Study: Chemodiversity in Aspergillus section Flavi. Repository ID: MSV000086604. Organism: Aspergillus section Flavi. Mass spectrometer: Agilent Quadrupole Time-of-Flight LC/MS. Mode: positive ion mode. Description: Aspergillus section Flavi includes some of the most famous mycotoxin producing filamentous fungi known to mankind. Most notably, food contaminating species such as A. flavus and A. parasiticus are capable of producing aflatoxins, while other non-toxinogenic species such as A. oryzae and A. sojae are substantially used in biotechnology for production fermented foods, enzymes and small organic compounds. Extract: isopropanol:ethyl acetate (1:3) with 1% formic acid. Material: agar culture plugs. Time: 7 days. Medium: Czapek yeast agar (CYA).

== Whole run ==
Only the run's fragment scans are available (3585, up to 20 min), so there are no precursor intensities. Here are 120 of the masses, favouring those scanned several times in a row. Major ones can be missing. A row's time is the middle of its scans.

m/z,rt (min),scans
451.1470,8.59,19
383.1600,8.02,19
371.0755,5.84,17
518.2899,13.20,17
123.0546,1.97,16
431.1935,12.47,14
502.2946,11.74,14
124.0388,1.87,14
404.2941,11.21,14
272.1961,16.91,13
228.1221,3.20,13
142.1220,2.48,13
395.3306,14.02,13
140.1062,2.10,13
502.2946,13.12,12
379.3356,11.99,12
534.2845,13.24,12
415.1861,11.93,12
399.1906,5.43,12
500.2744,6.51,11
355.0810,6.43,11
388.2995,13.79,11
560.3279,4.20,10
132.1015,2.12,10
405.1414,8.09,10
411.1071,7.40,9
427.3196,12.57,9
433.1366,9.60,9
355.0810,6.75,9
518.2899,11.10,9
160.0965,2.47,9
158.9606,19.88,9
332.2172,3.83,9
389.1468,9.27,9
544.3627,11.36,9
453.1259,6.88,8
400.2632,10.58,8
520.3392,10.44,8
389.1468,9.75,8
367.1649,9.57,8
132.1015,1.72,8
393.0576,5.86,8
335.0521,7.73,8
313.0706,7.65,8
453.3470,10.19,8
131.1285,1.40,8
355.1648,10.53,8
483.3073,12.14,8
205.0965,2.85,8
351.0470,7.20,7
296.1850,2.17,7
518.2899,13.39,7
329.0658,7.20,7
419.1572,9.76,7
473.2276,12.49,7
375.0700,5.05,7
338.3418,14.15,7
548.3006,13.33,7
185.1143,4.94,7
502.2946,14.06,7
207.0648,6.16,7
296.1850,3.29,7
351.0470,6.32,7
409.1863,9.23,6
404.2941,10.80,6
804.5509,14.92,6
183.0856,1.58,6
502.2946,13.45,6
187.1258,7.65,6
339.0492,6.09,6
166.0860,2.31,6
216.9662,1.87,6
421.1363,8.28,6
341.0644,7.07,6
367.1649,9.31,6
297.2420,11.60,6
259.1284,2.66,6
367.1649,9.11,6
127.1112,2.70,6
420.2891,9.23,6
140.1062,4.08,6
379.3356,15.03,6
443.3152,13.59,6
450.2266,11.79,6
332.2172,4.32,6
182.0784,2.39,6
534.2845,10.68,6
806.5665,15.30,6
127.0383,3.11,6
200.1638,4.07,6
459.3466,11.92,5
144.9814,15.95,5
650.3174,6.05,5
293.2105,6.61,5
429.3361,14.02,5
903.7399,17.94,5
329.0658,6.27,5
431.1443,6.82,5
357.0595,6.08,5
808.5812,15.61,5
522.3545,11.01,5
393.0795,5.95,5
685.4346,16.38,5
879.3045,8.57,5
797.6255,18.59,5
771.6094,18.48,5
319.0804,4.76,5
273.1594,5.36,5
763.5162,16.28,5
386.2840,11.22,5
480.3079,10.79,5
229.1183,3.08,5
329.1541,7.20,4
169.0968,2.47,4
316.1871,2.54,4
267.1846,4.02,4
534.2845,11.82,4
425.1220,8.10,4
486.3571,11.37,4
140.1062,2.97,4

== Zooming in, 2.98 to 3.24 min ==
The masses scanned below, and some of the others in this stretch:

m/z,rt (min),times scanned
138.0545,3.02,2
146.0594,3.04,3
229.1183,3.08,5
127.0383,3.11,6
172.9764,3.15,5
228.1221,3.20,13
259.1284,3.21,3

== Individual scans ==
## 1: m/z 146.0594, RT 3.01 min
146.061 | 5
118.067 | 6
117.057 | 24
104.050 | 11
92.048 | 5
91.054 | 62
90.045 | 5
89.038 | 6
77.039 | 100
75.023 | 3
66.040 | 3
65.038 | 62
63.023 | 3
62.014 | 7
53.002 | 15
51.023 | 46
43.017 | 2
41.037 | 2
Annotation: Composition C9H8NO+; not identified further. (p = 1.00). Likely class: Quinolines and derivatives.
Peaks:
  51.023 = C4H3+ loss of C5H5NO
  53.002 = C3HO+ loss of C6H7N
  65.038 = C5H5+ loss of C4H3NO
  77.039 = C6H5+ loss of C3H3NO
  89.038 = C7H5+ loss of C2H3NO
  91.054 = C7H7+ loss of C2HNO
  92.048 = C6H6N+ loss of C3H2O
  104.050 = C7H6N+ loss of C2H2O
  117.057 = C8H7N+•
  146.061 = C9H8NO+ (precursor)

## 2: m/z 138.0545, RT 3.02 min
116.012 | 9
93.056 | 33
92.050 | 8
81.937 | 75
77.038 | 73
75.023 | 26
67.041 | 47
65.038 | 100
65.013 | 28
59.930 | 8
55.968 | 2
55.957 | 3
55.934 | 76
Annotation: Composition C7H8NO2+; not identified further. (p = 1.00). Likely class: Benzene and substituted derivatives.
Peaks:
  65.038 = C5H5+ loss of C2H3NO2
  77.038 = C6H5+ loss of CH3NO2
  92.050 = C6H6N+ loss of CH2O2
  93.056 = C6H7N+•

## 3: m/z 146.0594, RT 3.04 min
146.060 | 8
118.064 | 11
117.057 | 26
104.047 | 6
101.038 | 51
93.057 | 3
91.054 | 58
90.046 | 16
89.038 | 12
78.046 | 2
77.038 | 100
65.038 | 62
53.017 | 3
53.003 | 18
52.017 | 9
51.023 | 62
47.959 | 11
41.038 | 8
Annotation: Composition C9H8NO+; not identified further. (p = 1.00). Likely class: Quinolines and derivatives.
Peaks:
  41.038 = C3H5+ loss of C6H3NO
  51.023 = C4H3+ loss of C5H5NO
  52.017 = C3H2N+ loss of C6H6O
  53.003 = C3HO+ loss of C6H7N
  65.038 = C5H5+ loss of C4H3NO
  77.038 = C6H5+ loss of C3H3NO
  89.038 = C7H5+ loss of C2H3NO
  90.046 = C7H6+•
  91.054 = C7H7+ loss of C2HNO
  101.038 = C8H5+ loss of CH3NO
  117.057 = C8H7N+•
  118.064 = C8H8N+ loss of CO
  146.060 = C9H8NO+ (precursor)

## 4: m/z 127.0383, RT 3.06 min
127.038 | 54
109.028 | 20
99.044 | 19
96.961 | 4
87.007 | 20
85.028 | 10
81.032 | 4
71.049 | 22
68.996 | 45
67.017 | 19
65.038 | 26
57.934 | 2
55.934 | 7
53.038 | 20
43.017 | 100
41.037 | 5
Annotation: Composition C6H7O3+; not identified further. (p = 0.99). Likely class: Pyrans.
Peaks:
  41.037 = C3H5+ loss of C3H2O3
  43.017 = C2H3O+ loss of C4H4O2
  53.038 = C4H5+ loss of C2H2O3
  65.038 = C5H5+ loss of CH2O3
  67.017 = C4H3O+ loss of C2H4O2
  68.996 = C3HO2+ loss of C3H6O
  71.049 = C4H7O+ loss of C2O2
  81.032 = C5H5O+ loss of CH2O2
  85.028 = C4H5O2+ loss of C2H2O
  87.007 = C3H3O3+ loss of C3H4
  99.044 = C5H7O2+ loss of CO
  109.028 = C6H5O2+ loss of H2O
  127.038 = C6H7O3+ (precursor)

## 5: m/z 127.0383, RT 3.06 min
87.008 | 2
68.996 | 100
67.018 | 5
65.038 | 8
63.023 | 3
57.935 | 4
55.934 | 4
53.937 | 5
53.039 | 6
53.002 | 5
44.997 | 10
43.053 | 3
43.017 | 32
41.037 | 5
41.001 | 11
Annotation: Composition C6H7O3+; not identified further. (p = 0.99).
Peaks:
  43.017 = C2H3O+ loss of C4H4O2
  44.997 = CHO2+ loss of C5H6O
  53.002 = C3HO+ loss of C3H6O2
  53.039 = C4H5+ loss of C2H2O3
  65.038 = C5H5+ loss of CH2O3
  67.018 = C4H3O+ loss of C2H4O2
  68.996 = C3HO2+ loss of C3H6O

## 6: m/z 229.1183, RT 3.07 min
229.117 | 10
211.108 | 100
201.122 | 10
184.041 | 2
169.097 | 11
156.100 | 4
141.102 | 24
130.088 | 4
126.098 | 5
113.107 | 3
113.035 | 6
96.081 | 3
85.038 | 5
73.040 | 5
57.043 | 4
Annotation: Ion C10H17N2O4+, likely [M+H]+ of C10H16N2O4; structure open. (p = 0.97).
Candidates for C10H16N2O4 [M+H]+, with the chance of each:
  CC(C)CC1NC(=O)C(CC(=O)O)NC1=O (21%)
  2-(5-butan-2-yl-3,6-dioxopiperazin-2-yl)acetic acid, CCC(C)C1NC(=O)C(CC(=O)O)NC1=O (in silico) (4%)
  other (75%)
Peaks:
  73.040 = C2H5N2O+ loss of C8H12O3
  85.038 = C3H5N2O+ loss of C7H12O3
  113.035 = C4H5N2O2+ loss of C6H12O2
  141.102 = C7H13N2O+ loss of C3H4O3
  169.097 = C8H13N2O2+ loss of C2H4O2
  201.122 = C9H17N2O3+ loss of CO
  211.108 = C10H15N2O3+ loss of H2O
  229.117 = C10H17N2O4+ (precursor)

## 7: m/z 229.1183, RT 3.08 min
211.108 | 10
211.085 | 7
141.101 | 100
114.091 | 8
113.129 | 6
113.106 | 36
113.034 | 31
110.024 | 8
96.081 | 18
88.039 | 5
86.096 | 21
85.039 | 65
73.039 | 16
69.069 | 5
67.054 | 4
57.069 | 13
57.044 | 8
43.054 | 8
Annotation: Ion C10H17N2O4+, likely [M+H]+ of C10H16N2O4; structure open. (p = 0.96).
Candidates for C10H16N2O4 [M+H]+, with the chance of each:
  2-(5-butan-2-yl-3,6-dioxopiperazin-2-yl)acetic acid, CCC(C)C1NC(=O)C(CC(=O)O)NC1=O (in silico) (10%)
  CC(C)CC1NC(=O)C(CC(=O)O)NC1=O (9%)
  other (81%)
Peaks:
  43.054 = C3H7+ loss of C7H10N2O4
  57.044 = C2H5N2+ loss of C8H12O4
  57.069 = C4H9+ loss of C6H8N2O4
  69.069 = C5H9+ loss of C5H8N2O4
  73.039 = C2H5N2O+ loss of C8H12O3
  85.039 = C3H5N2O+ loss of C7H12O3
  86.096 = C5H12N+ loss of C5H5NO4
  88.039 = C3H6NO2+ loss of C7H11NO2
  96.081 = C6H10N+ loss of C4H7NO4
  110.024 = C5H4NO2+ loss of C5H13NO2
  113.034 = C4H5N2O2+ loss of C6H12O2
  113.106 = C6H13N2+ loss of C4H4O4
  114.091 = C6H12NO+ loss of C4H5NO3
  141.101 = C7H13N2O+ loss of C3H4O3
  211.108 = C10H15N2O3+ loss of H2O

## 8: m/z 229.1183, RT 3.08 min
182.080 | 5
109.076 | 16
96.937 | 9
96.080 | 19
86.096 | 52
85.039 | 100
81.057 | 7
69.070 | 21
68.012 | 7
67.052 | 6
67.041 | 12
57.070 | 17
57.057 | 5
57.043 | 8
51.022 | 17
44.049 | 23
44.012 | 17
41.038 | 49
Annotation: Best ion formula, uncertain: C10H17N2O4+. (p = 0.62). Likely class: Carboxylic acids and derivatives.
Peaks:
  41.038 = C3H5+ loss of C7H12N2O4
  44.012 = CH2NO+ loss of C9H15NO3
  44.049 = C2H6N+ loss of C8H11NO4
  51.022 = C4H3+ loss of C6H14N2O4
  57.070 = C4H9+ loss of C6H8N2O4
  68.012 = C3H2NO+ loss of C7H15NO3
  69.070 = C5H9+ loss of C5H8N2O4
  85.039 = C3H5N2O+ loss of C7H12O3
  86.096 = C5H12N+ loss of C5H5NO4
  96.080 = C6H10N+ loss of C4H7NO4
  109.076 = C6H9N2+ loss of C4H8O4
  182.080 = C9H12NO3+ loss of CH5NO

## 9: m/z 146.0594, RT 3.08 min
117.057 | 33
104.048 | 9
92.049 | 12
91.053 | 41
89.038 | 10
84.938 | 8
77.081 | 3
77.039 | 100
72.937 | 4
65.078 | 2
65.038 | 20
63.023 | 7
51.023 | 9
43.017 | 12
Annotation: Composition C9H8NO+; not identified further. (p = 1.00). Likely class: Quinolines and derivatives.
Peaks:
  43.017 = C2H3O+ loss of C7H5N
  51.023 = C4H3+ loss of C5H5NO
  63.023 = C5H3+ loss of C4H5NO
  65.038 = C5H5+ loss of C4H3NO
  77.039 = C6H5+ loss of C3H3NO
  89.038 = C7H5+ loss of C2H3NO
  92.049 = C6H6N+ loss of C3H2O
  104.048 = C7H6N+ loss of C2H2O
  117.057 = C8H7N+•

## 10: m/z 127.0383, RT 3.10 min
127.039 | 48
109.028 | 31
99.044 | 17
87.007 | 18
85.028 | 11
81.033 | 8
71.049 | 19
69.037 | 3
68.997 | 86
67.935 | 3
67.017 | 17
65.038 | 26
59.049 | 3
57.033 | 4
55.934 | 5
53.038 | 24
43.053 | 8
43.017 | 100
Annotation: Composition C6H7O3+; not identified further. (p = 0.99). Likely class: Pyrans.
Peaks:
  43.017 = C2H3O+ loss of C4H4O2
  43.053 = C3H7+ loss of C3O3
  53.038 = C4H5+ loss of C2H2O3
  65.038 = C5H5+ loss of CH2O3
  67.017 = C4H3O+ loss of C2H4O2
  68.997 = C3HO2+ loss of C3H6O
  71.049 = C4H7O+ loss of C2O2
  81.033 = C5H5O+ loss of CH2O2
  85.028 = C4H5O2+ loss of C2H2O
  87.007 = C3H3O3+ loss of C3H4
  99.044 = C5H7O2+ loss of CO
  109.028 = C6H5O2+ loss of H2O
  127.039 = C6H7O3+ (precursor)

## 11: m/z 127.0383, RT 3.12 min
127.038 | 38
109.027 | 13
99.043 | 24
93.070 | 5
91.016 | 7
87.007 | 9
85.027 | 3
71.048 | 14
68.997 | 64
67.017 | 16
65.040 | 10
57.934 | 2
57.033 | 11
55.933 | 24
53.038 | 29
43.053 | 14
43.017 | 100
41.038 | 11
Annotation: Composition C6H7O3+; not identified further. (p = 0.99).
Peaks:
  41.038 = C3H5+ loss of C3H2O3
  43.017 = C2H3O+ loss of C4H4O2
  43.053 = C3H7+ loss of C3O3
  53.038 = C4H5+ loss of C2H2O3
  57.033 = C3H5O+ loss of C3H2O2
  67.017 = C4H3O+ loss of C2H4O2
  68.997 = C3HO2+ loss of C3H6O
  71.048 = C4H7O+ loss of C2O2
  87.007 = C3H3O3+ loss of C3H4
  99.043 = C5H7O2+ loss of CO
  127.038 = C6H7O3+ (precursor)

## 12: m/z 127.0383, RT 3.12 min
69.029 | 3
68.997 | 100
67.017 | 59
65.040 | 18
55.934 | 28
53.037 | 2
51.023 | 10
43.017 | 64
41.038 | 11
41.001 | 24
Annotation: Composition C6H7O3+; not identified further. (p = 0.99).
Peaks:
  41.001 = C2HO+ loss of C4H6O2
  41.038 = C3H5+ loss of C3H2O3
  43.017 = C2H3O+ loss of C4H4O2
  51.023 = C4H3+ loss of C2H4O3
  67.017 = C4H3O+ loss of C2H4O2
  68.997 = C3HO2+ loss of C3H6O

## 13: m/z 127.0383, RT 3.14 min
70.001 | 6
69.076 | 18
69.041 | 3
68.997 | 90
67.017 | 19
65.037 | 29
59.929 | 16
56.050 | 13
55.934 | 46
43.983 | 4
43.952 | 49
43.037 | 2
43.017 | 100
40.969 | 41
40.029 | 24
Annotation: Composition C6H7O3+; not identified further. This scan alone may not settle the call.

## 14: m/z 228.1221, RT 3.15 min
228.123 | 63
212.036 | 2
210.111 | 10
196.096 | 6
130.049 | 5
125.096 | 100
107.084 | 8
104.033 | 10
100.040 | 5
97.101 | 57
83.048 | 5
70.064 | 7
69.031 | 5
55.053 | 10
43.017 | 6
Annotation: Composition C11H18NO4+; not identified further. (p = 0.98).
Peaks:
  43.017 = C2H3O+ loss of C9H15NO3
  55.053 = C4H7+ loss of C7H11NO4
  83.048 = C5H7O+ loss of C6H11NO3
  97.101 = C7H13+ loss of C4H5NO4
  104.033 = C3H6NO3+ loss of C8H12O
  107.084 = C8H11+ loss of C3H7NO4
  125.096 = C8H13O+ loss of C3H5NO3
  130.049 = C5H8NO3+ loss of C6H10O
  196.096 = C10H14NO3+ loss of CH4O
  210.111 = C11H16NO3+ loss of H2O
  228.123 = C11H18NO4+ (precursor)

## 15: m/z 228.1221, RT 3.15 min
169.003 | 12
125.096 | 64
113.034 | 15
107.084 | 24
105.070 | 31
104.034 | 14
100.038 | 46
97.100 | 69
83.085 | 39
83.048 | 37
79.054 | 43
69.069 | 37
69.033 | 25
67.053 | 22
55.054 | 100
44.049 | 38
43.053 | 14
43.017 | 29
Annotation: Best ion formula, uncertain: C11H18NO4+. (p = 0.81).
Peaks:
  43.017 = C2H3O+ loss of C9H15NO3
  43.053 = C3H7+ loss of C8H11NO4
  44.049 = C2H6N+ loss of C9H12O4
  55.054 = C4H7+ loss of C7H11NO4
  67.053 = C5H7+ loss of C6H11NO4
  69.033 = C4H5O+ loss of C7H13NO3
  69.069 = C5H9+ loss of C6H9NO4
  79.054 = C6H7+ loss of C5H11NO4
  83.048 = C5H7O+ loss of C6H11NO3
  83.085 = C6H11+ loss of C5H7NO4
  97.100 = C7H13+ loss of C4H5NO4
  104.034 = C3H6NO3+ loss of C8H12O
  105.070 = C8H9+ loss of C3H9NO4
  125.096 = C8H13O+ loss of C3H5NO3

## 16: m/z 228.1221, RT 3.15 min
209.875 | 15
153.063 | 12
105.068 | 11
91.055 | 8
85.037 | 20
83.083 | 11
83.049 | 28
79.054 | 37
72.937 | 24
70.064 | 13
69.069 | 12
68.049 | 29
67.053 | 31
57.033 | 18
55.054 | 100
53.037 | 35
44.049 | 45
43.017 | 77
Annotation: Ion C11H18NO4+, likely [M+H]+ of C11H17NO4; structure open. (p = 0.84).
Candidates for C11H17NO4 [M+H]+, with the chance of each:
  tert-butyl 7-oxo-5-oxa-2-azaspiro[3.4]octane-2-carboxylate, CC(C)(C)OC(=O)N1CC2(CC(=O)CO2)C1 (21%)
  other (79%)
Peaks:
  43.017 = C2H3O+ loss of C9H15NO3
  44.049 = C2H6N+ loss of C9H12O4
  53.037 = C4H5+ loss of C7H13NO4
  55.054 = C4H7+ loss of C7H11NO4
  57.033 = C3H5O+ loss of C8H13NO3
  67.053 = C5H7+ loss of C6H11NO4
  68.049 = C4H6N+ loss of C7H12O4
  69.069 = C5H9+ loss of C6H9NO4
  70.064 = C4H8N+ loss of C7H10O4
  79.054 = C6H7+ loss of C5H11NO4
  83.049 = C5H7O+ loss of C6H11NO3
  91.055 = C7H7+ loss of C4H11NO4
  105.068 = C8H9+ loss of C3H9NO4

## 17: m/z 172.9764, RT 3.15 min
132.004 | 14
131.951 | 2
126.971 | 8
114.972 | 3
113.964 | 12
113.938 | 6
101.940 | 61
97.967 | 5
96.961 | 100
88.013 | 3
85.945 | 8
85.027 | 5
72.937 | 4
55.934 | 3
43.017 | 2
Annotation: Likely inorganic or metal-containing ion. (p = 0.80)

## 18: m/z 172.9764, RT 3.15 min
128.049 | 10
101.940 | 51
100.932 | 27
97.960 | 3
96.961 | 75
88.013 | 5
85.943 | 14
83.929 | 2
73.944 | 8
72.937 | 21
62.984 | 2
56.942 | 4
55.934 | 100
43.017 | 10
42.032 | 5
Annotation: Likely inorganic or metal-containing ion. (p = 0.80)

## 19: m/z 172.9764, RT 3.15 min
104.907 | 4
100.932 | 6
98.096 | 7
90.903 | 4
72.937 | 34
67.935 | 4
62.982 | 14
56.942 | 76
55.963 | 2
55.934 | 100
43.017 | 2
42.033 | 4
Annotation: Likely inorganic or metal-containing ion. (p = 0.80)

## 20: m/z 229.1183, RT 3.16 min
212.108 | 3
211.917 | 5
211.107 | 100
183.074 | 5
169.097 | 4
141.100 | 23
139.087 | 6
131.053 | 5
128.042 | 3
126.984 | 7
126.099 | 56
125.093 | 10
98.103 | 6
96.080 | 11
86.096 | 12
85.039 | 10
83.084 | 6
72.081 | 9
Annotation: Best ion formula, uncertain: C10H17N2O4+. (p = 0.60).
Candidates for C10H16N2O4 [M+H]+, with the chance of each:
  4-(4-acetylpiperazin-1-yl)-4-oxobutanoic acid, CC(=O)N1CCN(C(=O)CCC(=O)O)CC1 (5%)
  CC(C)CC1NC(=O)C(CC(=O)O)NC1=O (5%)
  CCN1C(=O)N(CCC(=O)O)C(C)(C)C1=O (in silico) (3%)
  other (87%)
Peaks:
  72.081 = C4H10N+ loss of C6H7NO4
  85.039 = C3H5N2O+ loss of C7H12O3
  86.096 = C5H12N+ loss of C5H5NO4
  96.080 = C6H10N+ loss of C4H7NO4
  169.097 = C8H13N2O2+ loss of C2H4O2
  211.107 = C10H15N2O3+ loss of H2O

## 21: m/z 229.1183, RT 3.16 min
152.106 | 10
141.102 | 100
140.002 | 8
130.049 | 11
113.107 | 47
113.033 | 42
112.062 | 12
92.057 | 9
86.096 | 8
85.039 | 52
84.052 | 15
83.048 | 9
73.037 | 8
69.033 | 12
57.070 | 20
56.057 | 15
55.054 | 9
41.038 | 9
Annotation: Ion C10H17N2O4+, likely [M+H]+ of C10H16N2O4; structure open. (p = 0.80).
Peaks:
  41.038 = C3H5+ loss of C7H12N2O4
  55.054 = C4H7+ loss of C6H10N2O4
  57.070 = C4H9+ loss of C6H8N2O4
  69.033 = C4H5O+ loss of C6H12N2O3
  83.048 = C5H7O+ loss of C5H10N2O3
  85.039 = C3H5N2O+ loss of C7H12O3
  86.096 = C5H12N+ loss of C5H5NO4
  113.033 = C4H5N2O2+ loss of C6H12O2
  113.107 = C6H13N2+ loss of C4H4O4
  130.049 = C5H8NO3+ loss of C5H9NO
  141.102 = C7H13N2O+ loss of C3H4O3
  152.106 = C9H14NO+ loss of CH3NO3

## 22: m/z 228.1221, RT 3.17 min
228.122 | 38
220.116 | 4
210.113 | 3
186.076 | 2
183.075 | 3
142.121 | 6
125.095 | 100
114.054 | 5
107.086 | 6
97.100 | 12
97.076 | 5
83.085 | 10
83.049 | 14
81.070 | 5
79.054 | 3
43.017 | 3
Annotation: Composition C11H18NO4+; not identified further. (p = 0.98).
Peaks:
  81.070 = C6H9+ loss of C5H9NO4
  83.049 = C5H7O+ loss of C6H11NO3
  83.085 = C6H11+ loss of C5H7NO4
  97.100 = C7H13+ loss of C4H5NO4
  107.086 = C8H11+ loss of C3H7NO4
  114.054 = C5H8NO2+ loss of C6H10O2
  125.095 = C8H13O+ loss of C3H5NO3
  142.121 = C8H16NO+ loss of C3H2O3
  228.122 = C11H18NO4+ (precursor)

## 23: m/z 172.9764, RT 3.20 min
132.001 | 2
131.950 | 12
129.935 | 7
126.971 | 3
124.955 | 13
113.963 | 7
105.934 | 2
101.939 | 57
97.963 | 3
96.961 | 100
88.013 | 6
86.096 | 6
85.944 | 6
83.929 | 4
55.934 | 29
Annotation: Likely inorganic or metal-containing ion. (p = 0.80)

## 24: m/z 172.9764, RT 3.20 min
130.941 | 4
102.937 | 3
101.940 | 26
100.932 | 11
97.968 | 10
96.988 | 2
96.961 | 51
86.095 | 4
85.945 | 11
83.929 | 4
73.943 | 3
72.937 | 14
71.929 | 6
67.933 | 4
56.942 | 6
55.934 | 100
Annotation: Likely inorganic or metal-containing ion. (p = 0.80)

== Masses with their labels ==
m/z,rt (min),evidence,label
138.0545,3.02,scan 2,C7H8NO2+
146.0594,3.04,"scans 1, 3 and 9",C9H8NO+
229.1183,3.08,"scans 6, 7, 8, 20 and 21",probably C10H16N2O4 [M+H]+
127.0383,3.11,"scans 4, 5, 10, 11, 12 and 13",C6H7O3+
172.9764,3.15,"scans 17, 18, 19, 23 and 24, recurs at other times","probably an inorganic or metal-containing ion (perhaps background, or a peak's tail)"
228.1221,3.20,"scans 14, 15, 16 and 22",probably C11H17NO4 [M+H]+
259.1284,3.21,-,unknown